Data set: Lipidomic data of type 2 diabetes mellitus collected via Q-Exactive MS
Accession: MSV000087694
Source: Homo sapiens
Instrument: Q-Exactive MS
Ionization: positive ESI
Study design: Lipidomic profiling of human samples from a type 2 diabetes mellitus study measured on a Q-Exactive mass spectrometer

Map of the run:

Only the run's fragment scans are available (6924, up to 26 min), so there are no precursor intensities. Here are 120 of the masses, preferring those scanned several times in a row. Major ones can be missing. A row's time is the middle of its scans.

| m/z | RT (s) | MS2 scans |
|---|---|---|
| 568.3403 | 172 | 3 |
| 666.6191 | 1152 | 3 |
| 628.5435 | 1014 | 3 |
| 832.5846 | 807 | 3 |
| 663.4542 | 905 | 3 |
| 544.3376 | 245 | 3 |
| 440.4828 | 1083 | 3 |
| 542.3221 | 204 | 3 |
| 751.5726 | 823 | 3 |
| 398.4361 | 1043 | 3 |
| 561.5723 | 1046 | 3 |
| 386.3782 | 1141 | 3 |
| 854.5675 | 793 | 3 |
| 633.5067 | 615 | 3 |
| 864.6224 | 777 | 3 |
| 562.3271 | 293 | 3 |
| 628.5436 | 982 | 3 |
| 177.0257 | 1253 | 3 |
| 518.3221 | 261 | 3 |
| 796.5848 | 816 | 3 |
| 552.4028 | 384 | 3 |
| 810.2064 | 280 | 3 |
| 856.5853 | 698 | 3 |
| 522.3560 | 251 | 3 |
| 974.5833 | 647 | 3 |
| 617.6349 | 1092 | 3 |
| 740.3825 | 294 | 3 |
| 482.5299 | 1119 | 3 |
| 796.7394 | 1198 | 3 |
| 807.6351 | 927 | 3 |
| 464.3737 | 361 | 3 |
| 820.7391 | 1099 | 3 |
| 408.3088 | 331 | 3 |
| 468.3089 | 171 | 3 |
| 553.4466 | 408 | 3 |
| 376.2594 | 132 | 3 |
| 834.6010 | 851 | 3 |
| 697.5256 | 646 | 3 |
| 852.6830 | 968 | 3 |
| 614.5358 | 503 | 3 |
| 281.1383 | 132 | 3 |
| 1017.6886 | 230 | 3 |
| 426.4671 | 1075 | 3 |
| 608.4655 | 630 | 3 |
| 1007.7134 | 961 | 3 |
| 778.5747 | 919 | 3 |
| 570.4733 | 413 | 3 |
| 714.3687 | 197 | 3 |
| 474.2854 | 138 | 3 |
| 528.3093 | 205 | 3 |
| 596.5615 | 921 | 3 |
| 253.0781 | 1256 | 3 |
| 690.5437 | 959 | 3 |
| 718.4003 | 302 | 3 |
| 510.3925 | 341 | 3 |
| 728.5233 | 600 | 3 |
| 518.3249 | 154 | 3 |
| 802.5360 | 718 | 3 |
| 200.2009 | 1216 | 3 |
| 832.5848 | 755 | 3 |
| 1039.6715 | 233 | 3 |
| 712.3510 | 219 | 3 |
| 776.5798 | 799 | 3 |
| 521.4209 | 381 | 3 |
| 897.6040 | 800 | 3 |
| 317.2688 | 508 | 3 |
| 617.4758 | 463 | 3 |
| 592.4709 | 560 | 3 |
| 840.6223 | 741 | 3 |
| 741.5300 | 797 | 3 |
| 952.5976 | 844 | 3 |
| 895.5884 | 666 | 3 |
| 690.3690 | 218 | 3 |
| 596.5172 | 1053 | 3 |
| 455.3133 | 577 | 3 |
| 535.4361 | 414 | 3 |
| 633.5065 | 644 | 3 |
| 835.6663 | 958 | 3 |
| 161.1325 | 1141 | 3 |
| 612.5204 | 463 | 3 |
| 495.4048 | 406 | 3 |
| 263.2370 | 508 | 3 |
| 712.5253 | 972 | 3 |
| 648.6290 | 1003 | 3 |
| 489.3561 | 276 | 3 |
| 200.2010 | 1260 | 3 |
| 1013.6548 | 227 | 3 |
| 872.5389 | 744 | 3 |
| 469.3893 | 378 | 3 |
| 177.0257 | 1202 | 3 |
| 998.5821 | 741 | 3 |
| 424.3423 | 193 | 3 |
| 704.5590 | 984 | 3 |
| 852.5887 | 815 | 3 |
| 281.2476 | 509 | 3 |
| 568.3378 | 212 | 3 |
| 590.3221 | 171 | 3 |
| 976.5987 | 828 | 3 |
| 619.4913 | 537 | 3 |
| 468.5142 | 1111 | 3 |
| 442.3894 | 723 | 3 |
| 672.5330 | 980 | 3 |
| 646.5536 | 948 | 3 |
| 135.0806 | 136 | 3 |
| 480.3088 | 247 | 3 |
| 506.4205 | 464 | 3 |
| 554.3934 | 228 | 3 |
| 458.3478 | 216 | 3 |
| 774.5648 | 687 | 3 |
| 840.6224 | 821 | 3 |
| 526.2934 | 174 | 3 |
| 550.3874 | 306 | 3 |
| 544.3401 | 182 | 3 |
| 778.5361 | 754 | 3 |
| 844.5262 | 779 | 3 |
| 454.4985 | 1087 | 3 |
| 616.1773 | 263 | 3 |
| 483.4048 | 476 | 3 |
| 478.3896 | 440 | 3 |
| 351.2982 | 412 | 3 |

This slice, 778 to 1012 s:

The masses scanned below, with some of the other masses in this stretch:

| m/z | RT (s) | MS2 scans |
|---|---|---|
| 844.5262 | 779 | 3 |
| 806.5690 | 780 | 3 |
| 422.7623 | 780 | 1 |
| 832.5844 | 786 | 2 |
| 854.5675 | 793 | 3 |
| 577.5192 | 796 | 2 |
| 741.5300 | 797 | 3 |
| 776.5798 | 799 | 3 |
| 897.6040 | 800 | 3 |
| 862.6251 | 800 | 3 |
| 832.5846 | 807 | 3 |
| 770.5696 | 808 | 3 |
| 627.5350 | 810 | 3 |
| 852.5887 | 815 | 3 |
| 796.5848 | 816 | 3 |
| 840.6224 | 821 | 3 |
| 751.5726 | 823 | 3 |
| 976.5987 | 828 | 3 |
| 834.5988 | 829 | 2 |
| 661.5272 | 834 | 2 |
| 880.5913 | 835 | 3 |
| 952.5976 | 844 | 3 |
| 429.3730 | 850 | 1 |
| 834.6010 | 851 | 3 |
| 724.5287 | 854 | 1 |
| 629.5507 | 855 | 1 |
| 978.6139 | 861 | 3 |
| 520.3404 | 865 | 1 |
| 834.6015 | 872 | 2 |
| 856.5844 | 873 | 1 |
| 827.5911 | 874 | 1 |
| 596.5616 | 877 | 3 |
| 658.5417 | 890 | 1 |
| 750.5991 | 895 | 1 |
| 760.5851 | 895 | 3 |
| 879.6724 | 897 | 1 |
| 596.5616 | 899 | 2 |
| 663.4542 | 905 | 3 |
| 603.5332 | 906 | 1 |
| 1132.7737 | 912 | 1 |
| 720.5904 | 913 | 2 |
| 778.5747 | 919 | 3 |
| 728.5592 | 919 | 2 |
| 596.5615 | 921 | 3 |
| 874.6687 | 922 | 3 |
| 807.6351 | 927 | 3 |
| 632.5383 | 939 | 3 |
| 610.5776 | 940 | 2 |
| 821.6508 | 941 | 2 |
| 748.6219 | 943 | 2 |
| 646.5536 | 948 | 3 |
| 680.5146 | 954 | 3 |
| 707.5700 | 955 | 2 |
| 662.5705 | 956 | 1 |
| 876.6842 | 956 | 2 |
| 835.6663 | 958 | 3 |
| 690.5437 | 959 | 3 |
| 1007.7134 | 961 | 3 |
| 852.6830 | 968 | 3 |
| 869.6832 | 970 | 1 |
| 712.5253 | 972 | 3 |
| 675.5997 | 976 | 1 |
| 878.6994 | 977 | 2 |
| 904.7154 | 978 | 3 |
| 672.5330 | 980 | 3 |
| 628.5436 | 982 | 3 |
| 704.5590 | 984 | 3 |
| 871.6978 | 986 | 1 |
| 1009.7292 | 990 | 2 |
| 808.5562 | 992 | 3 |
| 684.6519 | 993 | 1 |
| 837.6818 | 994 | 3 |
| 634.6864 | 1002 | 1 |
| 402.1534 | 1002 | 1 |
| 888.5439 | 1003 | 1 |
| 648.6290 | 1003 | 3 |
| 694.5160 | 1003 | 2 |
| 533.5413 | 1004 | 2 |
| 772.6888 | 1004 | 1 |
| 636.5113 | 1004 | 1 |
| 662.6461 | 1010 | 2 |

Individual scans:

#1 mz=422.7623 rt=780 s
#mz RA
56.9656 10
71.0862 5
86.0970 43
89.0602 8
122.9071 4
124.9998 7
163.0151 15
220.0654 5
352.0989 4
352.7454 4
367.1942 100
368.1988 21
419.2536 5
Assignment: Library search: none. Formula: undetermined. Fragments with one fitting formula: 89.0602 C4H9O2+, 86.0970 C5H12N+.

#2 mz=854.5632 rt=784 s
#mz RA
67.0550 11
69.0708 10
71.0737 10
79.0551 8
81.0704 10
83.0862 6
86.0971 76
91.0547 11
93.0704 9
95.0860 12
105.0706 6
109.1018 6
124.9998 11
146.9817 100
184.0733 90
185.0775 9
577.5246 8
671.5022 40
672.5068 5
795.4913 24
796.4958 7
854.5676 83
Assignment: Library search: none. Formula: undetermined. Neutral losses: C3H9N to 795.4913. Fragments with one fitting formula: 109.1018 C8H13+, 105.0706 C8H9+, 95.0860 C7H11+, 93.0704 C7H9+, 91.0547 C7H7+, 86.0971 C5H12N+, 83.0862 C6H11+, 81.0704 C6H9+.

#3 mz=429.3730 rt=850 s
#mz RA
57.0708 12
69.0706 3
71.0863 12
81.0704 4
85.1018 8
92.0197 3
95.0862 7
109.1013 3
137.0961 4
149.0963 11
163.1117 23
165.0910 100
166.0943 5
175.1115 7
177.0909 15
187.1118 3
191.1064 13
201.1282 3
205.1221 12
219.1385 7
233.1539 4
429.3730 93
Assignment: Ion C29H49O2+, likely [M+H]+ of C29H48O2; structure open. Class: Prenol lipids.
Fragment ions:
m/z 429.3730 C29H49O2+ (precursor)
m/z 219.1385 C14H19O2+
m/z 191.1064 C12H15O2+
m/z 177.0909 C11H13O2+
m/z 175.1115 C12H15O+
m/z 165.0910 C10H13O2+
m/z 163.1117 C11H15O+
m/z 149.0963 C10H13O+
m/z 137.0961 C9H13O+
m/z 95.0862 C7H11+
m/z 85.1018 C6H13+
m/z 71.0863 C5H11+
m/z 57.0708 C4H9+

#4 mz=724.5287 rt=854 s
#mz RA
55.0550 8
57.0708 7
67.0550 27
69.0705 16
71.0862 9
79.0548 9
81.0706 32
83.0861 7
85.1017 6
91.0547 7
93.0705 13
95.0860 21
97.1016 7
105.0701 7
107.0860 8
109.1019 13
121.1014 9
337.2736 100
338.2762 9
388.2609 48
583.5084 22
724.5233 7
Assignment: The ion is C41H75NO7P+.

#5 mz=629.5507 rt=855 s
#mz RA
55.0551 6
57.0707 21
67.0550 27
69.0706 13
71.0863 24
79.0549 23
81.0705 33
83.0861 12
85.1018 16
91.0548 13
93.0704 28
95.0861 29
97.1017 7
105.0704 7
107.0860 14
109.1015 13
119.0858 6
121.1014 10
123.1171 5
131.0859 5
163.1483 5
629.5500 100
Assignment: Best ion formula, uncertain: C41H73O4+.
Fragment ions:
m/z 629.5500 C41H73O4+ (precursor)
m/z 163.1483 C12H19+
m/z 131.0859 C10H11+
m/z 123.1171 C9H15+
m/z 121.1014 C9H13+
m/z 119.0858 C9H11+
m/z 109.1015 C8H13+
m/z 107.0860 C8H11+
m/z 105.0704 C8H9+
m/z 97.1017 C7H13+
m/z 95.0861 C7H11+
m/z 93.0704 C7H9+
m/z 91.0548 C7H7+
m/z 85.1018 C6H13+
m/z 83.0861 C6H11+
m/z 81.0705 C6H9+
m/z 79.0549 C6H7+
m/z 71.0863 C5H11+
m/z 69.0706 C5H9+
m/z 67.0550 C5H7+
m/z 57.0707 C4H9+
m/z 55.0551 C4H7+

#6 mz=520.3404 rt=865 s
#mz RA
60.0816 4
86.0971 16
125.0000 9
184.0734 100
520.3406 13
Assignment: Probably LPC 18:2, C26H50NO7P, as [M+H]+.
Fragment ions:
m/z 520.3406 C26H51NO7P+ (precursor)
m/z 184.0734 C5H15NO4P+
m/z 125.0000 C2H6O4P+
m/z 86.0971 C5H12N+

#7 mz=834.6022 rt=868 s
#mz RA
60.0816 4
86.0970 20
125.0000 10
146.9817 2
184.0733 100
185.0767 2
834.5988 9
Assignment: [M+H]+ of PC 40:6, C48H84NO8P.
Fragment ions:
m/z 834.5988 C48H85NO8P+ (precursor)
m/z 184.0733 C5H15NO4P+
m/z 125.0000 C2H6O4P+
m/z 86.0970 C5H12N+

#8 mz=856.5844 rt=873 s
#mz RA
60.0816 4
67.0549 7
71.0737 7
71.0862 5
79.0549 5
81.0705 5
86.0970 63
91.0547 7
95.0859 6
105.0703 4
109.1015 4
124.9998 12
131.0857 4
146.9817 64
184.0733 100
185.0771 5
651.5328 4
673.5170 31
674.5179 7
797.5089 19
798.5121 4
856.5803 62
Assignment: Appears at about the same time as scan 7, and the two masses fit one molecule, C48H84NO8P, as [M+H]+ there and [M+Na]+ here. Going by this scan only: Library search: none. Formula: undetermined. Fragments with one fitting formula: 95.0859 C7H11+, 91.0547 C7H7+, 86.0970 C5H12N+, 81.0705 C6H9+, 79.0549 C6H7+, 67.0549 C5H7+.

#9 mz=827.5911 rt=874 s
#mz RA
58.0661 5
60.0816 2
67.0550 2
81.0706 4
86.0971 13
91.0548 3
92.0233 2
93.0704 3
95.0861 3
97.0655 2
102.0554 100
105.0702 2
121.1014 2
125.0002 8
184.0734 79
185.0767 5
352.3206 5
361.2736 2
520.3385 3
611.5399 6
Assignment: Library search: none. Formula: undetermined. Fragments with one fitting formula: 102.0554 C4H8NO2+, 86.0971 C5H12N+.

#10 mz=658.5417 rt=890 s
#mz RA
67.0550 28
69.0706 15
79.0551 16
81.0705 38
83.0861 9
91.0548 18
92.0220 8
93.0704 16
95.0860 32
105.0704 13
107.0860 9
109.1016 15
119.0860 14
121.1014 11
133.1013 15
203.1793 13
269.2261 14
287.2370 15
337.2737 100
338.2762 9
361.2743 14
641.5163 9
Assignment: The ion is C41H72NO5+. Class: Glycerolipids.
Fragment ions:
m/z 641.5163 C41H69O5+ (loss of NH3)
m/z 361.2743 C23H37O3+
m/z 203.1793 C15H23+
m/z 133.1013 C10H13+
m/z 121.1014 C9H13+
m/z 119.0860 C9H11+
m/z 109.1016 C8H13+
m/z 107.0860 C8H11+
m/z 105.0704 C8H9+
m/z 95.0860 C7H11+
m/z 93.0704 C7H9+
m/z 91.0548 C7H7+
m/z 83.0861 C6H11+
m/z 81.0705 C6H9+
m/z 79.0551 C6H7+
m/z 69.0706 C5H9+
m/z 67.0550 C5H7+

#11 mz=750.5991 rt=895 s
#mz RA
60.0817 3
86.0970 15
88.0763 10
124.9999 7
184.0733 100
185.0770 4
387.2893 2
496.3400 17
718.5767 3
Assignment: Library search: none. Formula: undetermined. Fragments with one fitting formula: 88.0763 C4H10NO+, 86.0970 C5H12N+.

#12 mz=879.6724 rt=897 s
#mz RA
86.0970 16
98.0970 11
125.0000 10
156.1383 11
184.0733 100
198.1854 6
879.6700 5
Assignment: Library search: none. Formula: undetermined. Fragments with one fitting formula: 98.0970 C6H12N+, 86.0970 C5H12N+.

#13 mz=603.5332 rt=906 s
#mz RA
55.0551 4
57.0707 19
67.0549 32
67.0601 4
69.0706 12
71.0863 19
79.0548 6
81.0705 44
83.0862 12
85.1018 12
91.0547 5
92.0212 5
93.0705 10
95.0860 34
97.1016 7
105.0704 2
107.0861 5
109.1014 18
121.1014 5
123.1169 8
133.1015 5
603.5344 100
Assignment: Ion C39H71O4+, likely [M+H-H2O]+ of C39H72O5; structure open.
Fragment ions:
m/z 603.5344 C39H71O4+ (precursor)
m/z 133.1015 C10H13+
m/z 123.1169 C9H15+
m/z 121.1014 C9H13+
m/z 109.1014 C8H13+
m/z 107.0861 C8H11+
m/z 105.0704 C8H9+
m/z 97.1016 C7H13+
m/z 95.0860 C7H11+
m/z 93.0705 C7H9+
m/z 91.0547 C7H7+
m/z 85.1018 C6H13+
m/z 83.0862 C6H11+
m/z 81.0705 C6H9+
m/z 79.0548 C6H7+
m/z 71.0863 C5H11+
m/z 69.0706 C5H9+
m/z 67.0549 C5H7+
m/z 57.0707 C4H9+
m/z 55.0551 C4H7+

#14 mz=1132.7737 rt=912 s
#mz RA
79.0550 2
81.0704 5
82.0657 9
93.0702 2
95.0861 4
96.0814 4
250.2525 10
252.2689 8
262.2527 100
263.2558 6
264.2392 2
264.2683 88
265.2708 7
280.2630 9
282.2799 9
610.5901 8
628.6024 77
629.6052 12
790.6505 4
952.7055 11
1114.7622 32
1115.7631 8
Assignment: Ion C60H110NO18+, likely [M+H]+ of C60H109NO18; structure open.

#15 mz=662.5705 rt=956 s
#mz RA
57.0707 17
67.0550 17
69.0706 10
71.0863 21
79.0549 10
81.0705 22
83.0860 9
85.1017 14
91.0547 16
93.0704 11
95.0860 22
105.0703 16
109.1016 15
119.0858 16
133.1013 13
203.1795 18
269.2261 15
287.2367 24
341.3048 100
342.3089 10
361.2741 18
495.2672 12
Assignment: Best ion formula, uncertain: C41H76NO5+.
Fragment ions:
m/z 361.2741 C23H37O3+
m/z 203.1795 C15H23+
m/z 133.1013 C10H13+
m/z 119.0858 C9H11+
m/z 109.1016 C8H13+
m/z 105.0703 C8H9+
m/z 95.0860 C7H11+
m/z 93.0704 C7H9+
m/z 91.0547 C7H7+
m/z 85.1017 C6H13+
m/z 83.0860 C6H11+
m/z 81.0705 C6H9+
m/z 79.0549 C6H7+
m/z 71.0863 C5H11+
m/z 69.0706 C5H9+
m/z 67.0550 C5H7+
m/z 57.0707 C4H9+

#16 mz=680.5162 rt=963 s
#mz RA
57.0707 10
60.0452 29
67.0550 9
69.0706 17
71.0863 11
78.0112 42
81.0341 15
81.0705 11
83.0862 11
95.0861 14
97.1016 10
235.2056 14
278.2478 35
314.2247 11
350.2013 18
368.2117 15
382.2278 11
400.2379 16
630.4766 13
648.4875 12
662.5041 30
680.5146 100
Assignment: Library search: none. Formula: undetermined. Fragments with one fitting formula: 97.1016 C7H13+, 95.0861 C7H11+, 83.0862 C6H11+, 81.0705 C6H9+, 81.0341 C5H5O+.

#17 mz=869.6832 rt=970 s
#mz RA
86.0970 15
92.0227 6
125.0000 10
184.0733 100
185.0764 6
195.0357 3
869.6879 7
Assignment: Probably PC 42:3, C50H94NO8P, as [M+H]+. What was isolated is the M+1 isotope of that ion.

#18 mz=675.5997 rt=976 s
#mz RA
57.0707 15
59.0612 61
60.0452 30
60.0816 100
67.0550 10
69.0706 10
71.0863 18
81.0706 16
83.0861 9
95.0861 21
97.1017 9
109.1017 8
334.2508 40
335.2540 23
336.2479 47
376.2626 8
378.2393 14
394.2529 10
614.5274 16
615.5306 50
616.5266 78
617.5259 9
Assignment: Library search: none. Formula: undetermined. Fragments with one fitting formula: 109.1017 C8H13+, 97.1017 C7H13+, 95.0861 C7H11+, 83.0861 C6H11+, 81.0706 C6H9+, 71.0863 C5H11+.

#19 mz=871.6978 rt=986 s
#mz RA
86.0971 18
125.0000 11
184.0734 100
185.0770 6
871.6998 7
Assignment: [M+H]+ of PC 42:2, C50H96NO8P. What was isolated is the M+1 isotope of that ion.

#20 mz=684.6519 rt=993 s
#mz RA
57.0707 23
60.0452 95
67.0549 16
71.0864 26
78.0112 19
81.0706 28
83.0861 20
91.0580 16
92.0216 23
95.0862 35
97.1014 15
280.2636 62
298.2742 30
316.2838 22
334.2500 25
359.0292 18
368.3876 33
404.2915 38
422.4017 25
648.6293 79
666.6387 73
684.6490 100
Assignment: Tentatively the lipid Cer 42:0;O4 (C42H85NO5, [M+H]+).

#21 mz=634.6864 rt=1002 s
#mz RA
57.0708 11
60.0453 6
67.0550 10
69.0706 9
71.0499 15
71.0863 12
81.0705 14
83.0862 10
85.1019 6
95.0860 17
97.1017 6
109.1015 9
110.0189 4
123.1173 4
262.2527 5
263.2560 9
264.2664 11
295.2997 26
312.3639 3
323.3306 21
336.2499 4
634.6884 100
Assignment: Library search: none. Formula: undetermined. Fragments with one fitting formula: 123.1173 C9H15+, 109.1015 C8H13+, 97.1017 C7H13+, 95.0860 C7H11+, 85.1019 C6H13+, 83.0862 C6H11+, 81.0705 C6H9+.

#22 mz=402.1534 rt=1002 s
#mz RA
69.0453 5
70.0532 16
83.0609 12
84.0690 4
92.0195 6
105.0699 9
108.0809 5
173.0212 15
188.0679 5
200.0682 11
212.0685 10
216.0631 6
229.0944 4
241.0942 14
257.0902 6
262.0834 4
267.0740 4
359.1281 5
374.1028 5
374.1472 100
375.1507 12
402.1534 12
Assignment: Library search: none. Formula: undetermined. Fragments with one fitting formula: 108.0809 C7H10N+, 105.0699 C8H9+, 83.0609 C4H7N2+.

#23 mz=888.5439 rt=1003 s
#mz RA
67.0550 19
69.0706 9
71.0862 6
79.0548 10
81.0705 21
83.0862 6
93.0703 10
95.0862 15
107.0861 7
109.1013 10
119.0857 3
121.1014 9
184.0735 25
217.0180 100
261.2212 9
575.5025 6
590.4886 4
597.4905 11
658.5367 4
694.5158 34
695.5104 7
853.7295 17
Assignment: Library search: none. Formula: undetermined. Fragments with one fitting formula: 121.1014 C9H13+, 109.1013 C8H13+, 107.0861 C8H11+, 95.0862 C7H11+, 93.0703 C7H9+, 83.0862 C6H11+, 81.0705 C6H9+, 79.0548 C6H7+, 71.0862 C5H11+.

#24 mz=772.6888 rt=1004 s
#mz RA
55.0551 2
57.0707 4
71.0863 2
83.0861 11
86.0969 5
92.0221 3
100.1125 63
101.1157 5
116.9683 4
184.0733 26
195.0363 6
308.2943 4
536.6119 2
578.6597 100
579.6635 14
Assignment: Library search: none. Formula: undetermined. Fragments with one fitting formula: 100.1125 C6H14N+, 83.0861 C6H11+.

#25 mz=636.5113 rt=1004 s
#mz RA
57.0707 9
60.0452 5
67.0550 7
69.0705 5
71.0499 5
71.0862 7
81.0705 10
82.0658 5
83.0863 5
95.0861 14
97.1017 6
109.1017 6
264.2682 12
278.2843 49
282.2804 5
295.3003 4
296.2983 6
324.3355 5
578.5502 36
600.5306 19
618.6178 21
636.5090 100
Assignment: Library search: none. Formula: undetermined. Fragments with one fitting formula: 109.1017 C8H13+, 97.1017 C7H13+, 95.0861 C7H11+, 83.0863 C6H11+, 82.0658 C5H8N+, 81.0705 C6H9+, 71.0862 C5H11+, 69.0705 C5H9+.

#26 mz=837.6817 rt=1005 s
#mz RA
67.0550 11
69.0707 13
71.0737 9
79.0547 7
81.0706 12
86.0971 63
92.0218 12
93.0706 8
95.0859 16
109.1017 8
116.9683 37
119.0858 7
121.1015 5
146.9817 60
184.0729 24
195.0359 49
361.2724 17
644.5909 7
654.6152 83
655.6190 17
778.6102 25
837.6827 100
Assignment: Best ion formula, uncertain: C47H95N2NaO6P+. This scan alone may not settle the call.
Fragment ions:
m/z 837.6827 C47H95N2NaO6P+ (precursor)
m/z 778.6102 C44H86NNaO6P+ (loss of C3H9N)
m/z 361.2724 C21H38NaO3+
m/z 121.1015 C9H13+
m/z 119.0858 C9H11+
m/z 109.1017 C8H13+
m/z 95.0859 C7H11+
m/z 93.0706 C7H9+
m/z 86.0971 C5H12N+
m/z 81.0706 C6H9+
m/z 79.0547 C6H7+
m/z 69.0707 C5H9+
m/z 67.0550 C5H7+

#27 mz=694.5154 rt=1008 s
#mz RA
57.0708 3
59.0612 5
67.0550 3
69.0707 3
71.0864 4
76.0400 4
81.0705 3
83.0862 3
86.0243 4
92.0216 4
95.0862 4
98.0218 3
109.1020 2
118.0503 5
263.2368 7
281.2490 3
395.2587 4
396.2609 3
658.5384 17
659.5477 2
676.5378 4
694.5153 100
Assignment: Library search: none. Formula: undetermined. Fragments with one fitting formula: 118.0503 C4H8NO3+, 109.1020 C8H13+, 95.0862 C7H11+, 86.0243 C3H4NO2+, 83.0862 C6H11+, 81.0705 C6H9+, 76.0400 C2H6NO2+.

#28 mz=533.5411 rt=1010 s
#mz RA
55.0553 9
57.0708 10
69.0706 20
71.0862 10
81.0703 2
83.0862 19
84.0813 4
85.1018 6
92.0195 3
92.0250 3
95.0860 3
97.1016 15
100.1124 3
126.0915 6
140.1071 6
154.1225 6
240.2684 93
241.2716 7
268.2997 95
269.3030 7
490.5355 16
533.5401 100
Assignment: Best ion formula, uncertain: C35H69N2O+.

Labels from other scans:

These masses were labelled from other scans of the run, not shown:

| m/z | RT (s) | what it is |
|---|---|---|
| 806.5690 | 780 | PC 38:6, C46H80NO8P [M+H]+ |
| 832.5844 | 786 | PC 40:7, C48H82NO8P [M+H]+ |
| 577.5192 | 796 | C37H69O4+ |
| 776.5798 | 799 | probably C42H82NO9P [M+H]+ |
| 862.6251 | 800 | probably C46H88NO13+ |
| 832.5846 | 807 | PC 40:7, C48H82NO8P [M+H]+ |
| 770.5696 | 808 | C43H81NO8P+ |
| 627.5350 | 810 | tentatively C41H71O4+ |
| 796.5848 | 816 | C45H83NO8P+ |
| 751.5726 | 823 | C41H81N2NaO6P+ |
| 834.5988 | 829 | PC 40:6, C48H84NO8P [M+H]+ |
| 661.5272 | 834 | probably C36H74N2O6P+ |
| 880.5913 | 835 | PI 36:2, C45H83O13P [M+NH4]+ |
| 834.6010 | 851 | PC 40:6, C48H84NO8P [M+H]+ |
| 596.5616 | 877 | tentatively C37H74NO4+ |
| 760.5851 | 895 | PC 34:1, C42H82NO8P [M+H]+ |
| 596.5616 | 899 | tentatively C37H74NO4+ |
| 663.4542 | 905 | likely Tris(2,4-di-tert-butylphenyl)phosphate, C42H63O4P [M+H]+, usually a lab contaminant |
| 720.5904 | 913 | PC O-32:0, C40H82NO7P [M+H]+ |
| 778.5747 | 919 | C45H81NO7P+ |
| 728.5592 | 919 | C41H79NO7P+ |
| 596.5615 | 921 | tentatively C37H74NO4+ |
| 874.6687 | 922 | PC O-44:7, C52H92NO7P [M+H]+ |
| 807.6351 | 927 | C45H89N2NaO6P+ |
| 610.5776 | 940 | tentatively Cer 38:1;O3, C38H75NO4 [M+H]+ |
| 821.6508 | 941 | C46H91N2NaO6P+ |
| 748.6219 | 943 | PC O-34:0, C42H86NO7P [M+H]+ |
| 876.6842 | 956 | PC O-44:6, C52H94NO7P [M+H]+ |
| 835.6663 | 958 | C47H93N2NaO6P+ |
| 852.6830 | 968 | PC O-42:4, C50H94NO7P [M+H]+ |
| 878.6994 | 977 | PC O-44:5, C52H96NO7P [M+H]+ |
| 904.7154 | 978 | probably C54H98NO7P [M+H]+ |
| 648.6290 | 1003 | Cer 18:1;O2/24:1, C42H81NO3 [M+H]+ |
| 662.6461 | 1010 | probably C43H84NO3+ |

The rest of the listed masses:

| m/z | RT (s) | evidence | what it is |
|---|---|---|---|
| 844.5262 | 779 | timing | probably [M+K]+ of the molecule that gives 806.5690 (PC 38:6) |
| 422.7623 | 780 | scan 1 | not assigned |
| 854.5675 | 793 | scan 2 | not assigned |
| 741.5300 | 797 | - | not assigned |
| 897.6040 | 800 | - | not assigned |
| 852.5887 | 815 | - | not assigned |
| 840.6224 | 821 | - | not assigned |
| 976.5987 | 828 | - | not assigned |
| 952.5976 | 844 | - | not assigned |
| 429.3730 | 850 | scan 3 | probably C29H48O2 [M+H]+ |
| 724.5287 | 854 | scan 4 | probably C41H75NO7P+ |
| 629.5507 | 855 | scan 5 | tentatively C41H73O4+ |
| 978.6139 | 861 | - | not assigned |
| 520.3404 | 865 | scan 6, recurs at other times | likely LPC 18:2, C26H50NO7P [M+H]+ (perhaps background, or a peak's tail) |
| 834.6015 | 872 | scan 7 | PC 40:6, C48H84NO8P [M+H]+ |
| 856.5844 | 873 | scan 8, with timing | probably [M+Na]+ of the molecule that gives 834.6015 (PC 40:6) |
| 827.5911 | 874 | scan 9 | not assigned |
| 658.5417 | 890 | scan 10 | C41H72NO5+ |
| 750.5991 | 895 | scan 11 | not assigned |
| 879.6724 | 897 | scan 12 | not assigned |
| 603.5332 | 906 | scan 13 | probably C39H72O5 [M+H-H2O]+ |
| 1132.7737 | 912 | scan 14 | probably C60H109NO18 [M+H]+ |
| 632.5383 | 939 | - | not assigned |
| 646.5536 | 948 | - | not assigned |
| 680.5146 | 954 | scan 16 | not assigned |
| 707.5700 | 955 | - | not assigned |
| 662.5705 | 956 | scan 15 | tentatively C41H76NO5+ |
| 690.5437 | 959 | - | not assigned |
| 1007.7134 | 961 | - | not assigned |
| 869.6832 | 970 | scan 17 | perhaps an isotope peak of C50H95NO8P+ |
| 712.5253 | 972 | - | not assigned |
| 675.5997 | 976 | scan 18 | not assigned |
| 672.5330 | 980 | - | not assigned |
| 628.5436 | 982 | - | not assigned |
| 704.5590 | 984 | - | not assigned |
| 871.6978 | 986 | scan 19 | perhaps an isotope peak of C50H97NO8P+ |
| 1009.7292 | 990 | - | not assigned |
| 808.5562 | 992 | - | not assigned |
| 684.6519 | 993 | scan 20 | tentatively Cer 42:0;O4, C42H85NO5 [M+H]+ |
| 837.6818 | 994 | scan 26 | tentatively C47H95N2NaO6P+ |
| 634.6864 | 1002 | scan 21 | not assigned |
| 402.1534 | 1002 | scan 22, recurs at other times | not assigned (perhaps background, or a peak's tail) |
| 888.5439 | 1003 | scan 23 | not assigned |
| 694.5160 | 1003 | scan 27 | not assigned |
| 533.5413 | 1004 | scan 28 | tentatively C35H69N2O+ |
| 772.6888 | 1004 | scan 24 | not assigned |
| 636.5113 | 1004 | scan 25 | not assigned |

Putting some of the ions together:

- At 780 s, 2 masses probably come from one molecule, PC 38:6 (C46H80NO8P): 806.5690 [M+H]+ and 844.5262 [M+K]+.
- At 872 s, 2 masses probably come from one molecule, PC 40:6 (C48H84NO8P): 834.6015 [M+H]+ and 856.5844 [M+Na]+.